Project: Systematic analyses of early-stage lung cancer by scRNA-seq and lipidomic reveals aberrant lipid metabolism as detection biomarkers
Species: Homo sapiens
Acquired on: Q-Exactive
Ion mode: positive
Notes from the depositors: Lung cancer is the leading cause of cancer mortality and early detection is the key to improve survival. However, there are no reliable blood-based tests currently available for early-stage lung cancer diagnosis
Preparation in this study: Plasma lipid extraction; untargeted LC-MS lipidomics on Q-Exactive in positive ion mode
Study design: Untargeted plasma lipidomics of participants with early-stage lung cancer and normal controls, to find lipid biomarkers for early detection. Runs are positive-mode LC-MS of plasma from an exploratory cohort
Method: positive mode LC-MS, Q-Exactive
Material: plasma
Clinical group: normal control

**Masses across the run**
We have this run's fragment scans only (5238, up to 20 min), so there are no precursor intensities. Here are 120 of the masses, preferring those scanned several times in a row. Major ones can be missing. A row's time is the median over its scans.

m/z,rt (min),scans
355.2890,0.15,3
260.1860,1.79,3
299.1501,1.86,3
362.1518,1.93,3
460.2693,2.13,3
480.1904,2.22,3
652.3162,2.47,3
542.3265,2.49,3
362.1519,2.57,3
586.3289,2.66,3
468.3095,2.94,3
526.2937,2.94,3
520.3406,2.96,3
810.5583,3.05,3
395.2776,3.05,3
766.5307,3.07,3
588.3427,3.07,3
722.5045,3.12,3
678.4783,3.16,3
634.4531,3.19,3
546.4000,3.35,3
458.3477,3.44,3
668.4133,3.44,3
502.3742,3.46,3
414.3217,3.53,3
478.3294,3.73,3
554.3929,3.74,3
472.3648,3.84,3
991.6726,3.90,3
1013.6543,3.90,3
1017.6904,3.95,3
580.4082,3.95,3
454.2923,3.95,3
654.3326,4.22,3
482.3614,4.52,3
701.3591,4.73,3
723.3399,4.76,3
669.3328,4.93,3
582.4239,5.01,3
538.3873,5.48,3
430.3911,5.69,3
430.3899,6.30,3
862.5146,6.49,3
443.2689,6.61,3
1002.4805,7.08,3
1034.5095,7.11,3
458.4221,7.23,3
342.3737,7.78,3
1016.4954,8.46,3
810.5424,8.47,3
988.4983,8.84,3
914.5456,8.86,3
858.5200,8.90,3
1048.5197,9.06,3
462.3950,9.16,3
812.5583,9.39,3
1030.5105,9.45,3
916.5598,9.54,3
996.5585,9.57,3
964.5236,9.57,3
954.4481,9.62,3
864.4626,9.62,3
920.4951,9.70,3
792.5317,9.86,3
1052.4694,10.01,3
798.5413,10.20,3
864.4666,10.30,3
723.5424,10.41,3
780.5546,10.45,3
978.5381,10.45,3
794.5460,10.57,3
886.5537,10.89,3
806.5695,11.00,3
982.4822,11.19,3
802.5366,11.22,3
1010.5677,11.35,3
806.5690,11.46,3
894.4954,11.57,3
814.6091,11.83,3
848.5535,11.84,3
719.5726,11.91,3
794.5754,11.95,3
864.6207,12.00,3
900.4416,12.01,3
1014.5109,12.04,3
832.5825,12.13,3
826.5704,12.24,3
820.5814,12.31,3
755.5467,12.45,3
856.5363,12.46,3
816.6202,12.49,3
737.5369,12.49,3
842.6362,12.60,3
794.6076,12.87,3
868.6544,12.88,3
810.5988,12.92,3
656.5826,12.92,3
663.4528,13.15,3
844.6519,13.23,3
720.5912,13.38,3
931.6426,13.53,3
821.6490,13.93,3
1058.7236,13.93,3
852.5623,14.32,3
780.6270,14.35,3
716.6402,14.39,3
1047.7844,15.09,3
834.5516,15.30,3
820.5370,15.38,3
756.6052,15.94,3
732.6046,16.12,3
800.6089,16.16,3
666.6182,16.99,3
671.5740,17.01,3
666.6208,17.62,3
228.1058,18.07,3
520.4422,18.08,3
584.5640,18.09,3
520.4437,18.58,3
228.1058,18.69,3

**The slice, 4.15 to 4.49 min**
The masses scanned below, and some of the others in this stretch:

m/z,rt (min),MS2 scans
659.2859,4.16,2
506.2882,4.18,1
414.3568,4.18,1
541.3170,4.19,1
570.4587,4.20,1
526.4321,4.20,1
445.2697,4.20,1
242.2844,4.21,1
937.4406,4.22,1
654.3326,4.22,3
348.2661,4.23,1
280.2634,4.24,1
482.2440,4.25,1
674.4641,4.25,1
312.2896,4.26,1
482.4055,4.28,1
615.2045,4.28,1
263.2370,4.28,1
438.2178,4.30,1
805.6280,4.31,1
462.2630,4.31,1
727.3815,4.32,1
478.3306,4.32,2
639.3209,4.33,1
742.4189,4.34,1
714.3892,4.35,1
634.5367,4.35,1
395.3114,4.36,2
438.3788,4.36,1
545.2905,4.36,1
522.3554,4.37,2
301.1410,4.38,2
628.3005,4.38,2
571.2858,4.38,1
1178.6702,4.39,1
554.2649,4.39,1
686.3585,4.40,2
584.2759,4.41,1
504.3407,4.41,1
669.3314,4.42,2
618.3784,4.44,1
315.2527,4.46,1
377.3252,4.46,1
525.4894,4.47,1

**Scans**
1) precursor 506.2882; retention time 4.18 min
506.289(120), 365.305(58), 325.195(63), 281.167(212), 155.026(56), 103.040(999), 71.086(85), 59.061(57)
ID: Assigned ions: 281.167 C17H26ClO+, 103.040 C4H7O3+. Ion C25H45ClNO7+, likely [M+NH4]+ of C25H41ClO7; structure open. Estimated probability 0.91. Class: Benzene and substituted derivatives.
Candidates for C25H41ClO7 [M+NH4]+, with the chance of each:
CCCCCCCCCc1ccc(OCCOCCOCCOCCOCC(=O)O)c(Cl)c1 (in silico), p=13%
not listed, p=87%

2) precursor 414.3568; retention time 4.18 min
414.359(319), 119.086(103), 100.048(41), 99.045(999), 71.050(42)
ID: Assigned ions: 119.086 C9H11+, 99.045 C5H7O2+, 71.050 C4H7O+. Composition C24H48NO4+; not identified further. Estimated probability 0.97.

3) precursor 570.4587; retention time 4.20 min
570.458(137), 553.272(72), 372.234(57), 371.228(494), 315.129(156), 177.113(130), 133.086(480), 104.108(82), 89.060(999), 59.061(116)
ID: Fragment formulas: 371.228 C16H35O9+, 177.113 C8H17O4+, 133.086 C6H13O3+, 89.060 C4H9O2+. Ion C29H64NO9+, likely [M+NH4]+ of C29H60O9; structure open. Estimated probability 0.93. Class: Organooxygen compounds.
Candidates for C29H60O9 [M+NH4]+, with the chance of each:
CCCCCCCCCCCC(C)OCCOCCOCCOCCOCCOCCOCCOCCO, p=26%
CCCCCCCCCCCCCOCCOCCOCCOCCOCCOCCOCCOCCO, p=14%
CCCCCCCCCCC(CC)OCCOCCOCCOCCOCCOCCOCCOCCO (in silico), p=4%
CCCCCCC(CCCCCC)OCCOCCOCCOCCOCCOCCOCCOCCO (in silico), p=3%
not listed, p=53%

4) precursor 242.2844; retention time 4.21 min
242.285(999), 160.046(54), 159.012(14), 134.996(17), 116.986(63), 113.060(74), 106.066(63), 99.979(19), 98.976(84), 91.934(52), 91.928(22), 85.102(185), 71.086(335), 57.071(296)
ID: Peaks explained: 85.102 C6H13+, 71.086 C5H11+, 57.071 C4H9+. Composition C16H36N+; not identified further. Estimated probability 1.00.

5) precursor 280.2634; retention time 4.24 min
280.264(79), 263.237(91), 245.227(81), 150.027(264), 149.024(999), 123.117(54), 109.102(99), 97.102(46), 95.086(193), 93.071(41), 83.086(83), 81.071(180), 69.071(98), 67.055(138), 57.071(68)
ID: Peaks explained: 95.086 C7H11+, 81.071 C6H9+. Composition C18H34NO+; not identified further. Much of the strong signal is not assigned to this ion.

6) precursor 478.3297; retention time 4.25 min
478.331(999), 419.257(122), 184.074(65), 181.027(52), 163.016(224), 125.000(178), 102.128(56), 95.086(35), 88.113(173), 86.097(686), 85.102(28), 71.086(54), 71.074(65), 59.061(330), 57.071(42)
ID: Fragment formulas: 163.016 C5H8O4P+, 125.000 C2H6O4P+, 86.097 C5H12N+. [M+H-H2O]+ of LPC 16:0, C24H50NO7P. Estimated probability 0.91.

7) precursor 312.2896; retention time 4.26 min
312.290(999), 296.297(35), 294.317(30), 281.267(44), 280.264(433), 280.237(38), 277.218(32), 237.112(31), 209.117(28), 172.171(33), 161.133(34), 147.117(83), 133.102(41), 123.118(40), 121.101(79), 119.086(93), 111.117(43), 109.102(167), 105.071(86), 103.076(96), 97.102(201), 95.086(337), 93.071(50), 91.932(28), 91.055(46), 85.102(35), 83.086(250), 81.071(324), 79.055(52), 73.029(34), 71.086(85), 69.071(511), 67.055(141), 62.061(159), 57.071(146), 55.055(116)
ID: Peaks explained: 280.264 C18H34NO+, 95.086 C7H11+, 69.071 C5H9+. Composition C19H38NO2+; not identified further. Estimated probability 0.99.

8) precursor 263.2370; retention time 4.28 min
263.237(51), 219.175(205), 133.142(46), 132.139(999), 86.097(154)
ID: No confident match or formula.

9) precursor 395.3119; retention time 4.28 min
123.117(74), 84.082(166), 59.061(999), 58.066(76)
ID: Composition C19H43N2O6+; not identified further. This ion alone may not settle the call. Estimated probability 0.97.

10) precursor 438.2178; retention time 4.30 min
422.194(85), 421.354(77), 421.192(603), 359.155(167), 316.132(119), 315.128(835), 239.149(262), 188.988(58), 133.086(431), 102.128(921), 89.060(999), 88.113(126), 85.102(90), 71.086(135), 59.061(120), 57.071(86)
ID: Assigned product ions: 421.192 C21H35Cl2O4+, 359.155 C19H29Cl2O2+. Composition C21H38Cl2NO4+; not identified further. Estimated probability 0.91. Class: Benzene and substituted derivatives.

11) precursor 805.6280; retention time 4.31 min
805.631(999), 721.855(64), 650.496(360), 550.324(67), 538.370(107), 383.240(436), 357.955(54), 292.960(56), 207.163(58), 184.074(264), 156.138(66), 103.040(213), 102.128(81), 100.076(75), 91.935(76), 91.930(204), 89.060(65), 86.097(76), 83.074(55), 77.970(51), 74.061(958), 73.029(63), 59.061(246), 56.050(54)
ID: Small ions: 103.040 C4H7O3+, 102.128 C6H16N+, 86.097 C5H12N+, 74.061 C3H8NO+, 59.061 C2H7N2+.

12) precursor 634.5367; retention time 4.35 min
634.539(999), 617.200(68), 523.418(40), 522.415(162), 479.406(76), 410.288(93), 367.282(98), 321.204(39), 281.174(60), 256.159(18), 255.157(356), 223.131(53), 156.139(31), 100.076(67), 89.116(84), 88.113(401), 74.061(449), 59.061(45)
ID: Small ions: 88.113 C5H14N+, 74.061 C3H8NO+, 59.061 C2H7N2+. Tentative formulas, best first: C34H72N3O7+ 0.11.

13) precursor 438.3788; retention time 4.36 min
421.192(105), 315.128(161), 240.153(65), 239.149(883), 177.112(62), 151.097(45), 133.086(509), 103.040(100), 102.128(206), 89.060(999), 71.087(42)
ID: Assigned product ions: 239.149 C10H23O6+, 151.097 C6H15O4+, 103.040 C4H7O3+, 71.087 C5H11+. Composition C23H52NO6+; not identified further. Estimated probability 0.97.

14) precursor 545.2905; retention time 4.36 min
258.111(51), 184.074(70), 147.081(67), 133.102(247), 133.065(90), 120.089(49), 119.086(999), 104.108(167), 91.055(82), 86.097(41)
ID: Small ions: 119.086 C9H11+, 104.108 C5H14NO+, 91.055 C7H7+. Commonly read as 104.108 (choline), though other structures fit.

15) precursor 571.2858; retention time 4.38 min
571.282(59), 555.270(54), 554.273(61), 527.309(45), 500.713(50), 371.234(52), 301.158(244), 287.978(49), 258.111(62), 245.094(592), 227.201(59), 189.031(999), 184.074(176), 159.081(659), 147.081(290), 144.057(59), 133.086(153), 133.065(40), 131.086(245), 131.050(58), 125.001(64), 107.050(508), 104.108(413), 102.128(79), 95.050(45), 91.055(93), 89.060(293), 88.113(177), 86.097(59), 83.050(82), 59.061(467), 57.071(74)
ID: Best ion formula, uncertain: C34H39N2O6+. The call may need more than this one scan. Estimated probability 0.62.
Candidates for C34H38N2O6 [M+H]+, with the chance of each:
O=C(C1C=CC(c2ccc3c(c2)OCO3)C(C=Cc2ccc3c(c2)OCO3)C1C(=O)N1CCCCC1)N1CCCCC1, p=16%
O=C(C1C=CC(c2ccc3c(c2)OCO3)C(C(=O)N2CCCCC2)C1C=Cc1ccc2c(c1)OCO2)N1CCCCC1, p=7%
Pipercyclobutanamide A(rel), O=C(C=CC1C(C=Cc2ccc3c(c2)OCO3)C(C(=O)N2CCCCC2)C1c1ccc2c(c1)OCO2)N1CCCCC1, p=3%
O=C(C=CC1C(c2ccc3c(c2)OCO3)C=CC(C(=O)N2CCCCC2)C1c1ccc2c(c1)OCO2)N1CCCCC1, p=3%
not listed, p=71%

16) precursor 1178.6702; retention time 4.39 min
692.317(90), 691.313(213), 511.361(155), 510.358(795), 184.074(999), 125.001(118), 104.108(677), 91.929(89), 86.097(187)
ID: Small ions: 104.108 C5H14NO+, 86.097 C5H12N+. Commonly read as 104.108 (choline), though other structures fit.

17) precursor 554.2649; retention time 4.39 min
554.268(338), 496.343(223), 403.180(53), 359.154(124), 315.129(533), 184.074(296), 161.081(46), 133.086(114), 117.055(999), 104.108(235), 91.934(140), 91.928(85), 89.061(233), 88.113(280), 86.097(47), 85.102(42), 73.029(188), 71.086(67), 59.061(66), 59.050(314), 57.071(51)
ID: Small ions: 117.055 C5H9O3+, 104.108 C5H14NO+, 89.061 C4H9O2+, 88.113 C5H14N+, 59.050 C3H7O+. Commonly read as 104.108 (choline), 89.061 (polyethylene glycol unit), though other structures fit.

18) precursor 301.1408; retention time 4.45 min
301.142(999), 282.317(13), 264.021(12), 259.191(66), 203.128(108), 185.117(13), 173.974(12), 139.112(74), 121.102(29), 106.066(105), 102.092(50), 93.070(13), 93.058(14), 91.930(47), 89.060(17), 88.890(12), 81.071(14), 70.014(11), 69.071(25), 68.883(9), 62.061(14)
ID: Best ion formula, uncertain: C16H22NaO4+. The call may need more than this one scan.

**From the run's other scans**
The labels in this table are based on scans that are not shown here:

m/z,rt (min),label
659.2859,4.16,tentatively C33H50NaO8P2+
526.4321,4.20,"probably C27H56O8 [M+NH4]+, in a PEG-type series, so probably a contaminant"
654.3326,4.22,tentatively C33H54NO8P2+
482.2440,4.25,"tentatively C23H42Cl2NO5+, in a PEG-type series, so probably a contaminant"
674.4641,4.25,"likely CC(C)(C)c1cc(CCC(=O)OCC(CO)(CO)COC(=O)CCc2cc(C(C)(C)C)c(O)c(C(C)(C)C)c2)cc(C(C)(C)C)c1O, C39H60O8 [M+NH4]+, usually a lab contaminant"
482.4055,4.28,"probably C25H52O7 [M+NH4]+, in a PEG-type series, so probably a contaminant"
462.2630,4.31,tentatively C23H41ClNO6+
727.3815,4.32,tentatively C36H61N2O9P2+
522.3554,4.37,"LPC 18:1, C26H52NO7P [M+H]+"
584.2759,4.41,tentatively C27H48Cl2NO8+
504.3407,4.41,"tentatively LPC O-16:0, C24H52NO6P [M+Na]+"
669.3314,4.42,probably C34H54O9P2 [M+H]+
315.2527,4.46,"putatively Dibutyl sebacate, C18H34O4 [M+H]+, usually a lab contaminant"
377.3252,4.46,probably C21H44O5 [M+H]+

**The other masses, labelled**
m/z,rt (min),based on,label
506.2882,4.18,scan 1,probably C25H41ClO7 [M+NH4]+
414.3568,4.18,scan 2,C24H48NO4+
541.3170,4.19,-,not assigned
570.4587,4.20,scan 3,"probably C29H60O9 [M+NH4]+, in a PEG-type series, so probably a contaminant"
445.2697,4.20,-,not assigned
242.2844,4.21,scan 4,C16H36N+
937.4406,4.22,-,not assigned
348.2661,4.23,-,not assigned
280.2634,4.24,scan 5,probably C18H34NO+ (the spectrum may be mixed)
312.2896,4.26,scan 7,C19H38NO2+
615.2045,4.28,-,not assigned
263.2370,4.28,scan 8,not assigned
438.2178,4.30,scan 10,"C21H38Cl2NO4+, in a PEG-type series, so probably a contaminant"
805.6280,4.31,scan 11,not assigned
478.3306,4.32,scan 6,"LPC 16:0, C24H50NO7P [M+H-H2O]+"
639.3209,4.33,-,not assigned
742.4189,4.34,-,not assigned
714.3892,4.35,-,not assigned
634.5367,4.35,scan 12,not assigned
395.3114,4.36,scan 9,probably C19H43N2O6+
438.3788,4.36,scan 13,"C23H52NO6+, in a PEG-type series, so probably a contaminant"
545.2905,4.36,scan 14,not assigned
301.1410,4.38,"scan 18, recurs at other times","tentatively C16H22NaO4+ (perhaps background, or a peak's tail)"
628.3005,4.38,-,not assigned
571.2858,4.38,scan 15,tentatively C34H39N2O6+
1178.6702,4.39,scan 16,not assigned
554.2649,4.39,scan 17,not assigned
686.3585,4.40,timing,probably [M+NH4]+ of the molecule that gives 669.3314 (C34H54O9P2)
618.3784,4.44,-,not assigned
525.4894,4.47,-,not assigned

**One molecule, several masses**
- At 4.42 min, 2 masses probably come from one molecule, C34H54O9P2: 669.3314 [M+H]+ and 686.3585 [M+NH4]+.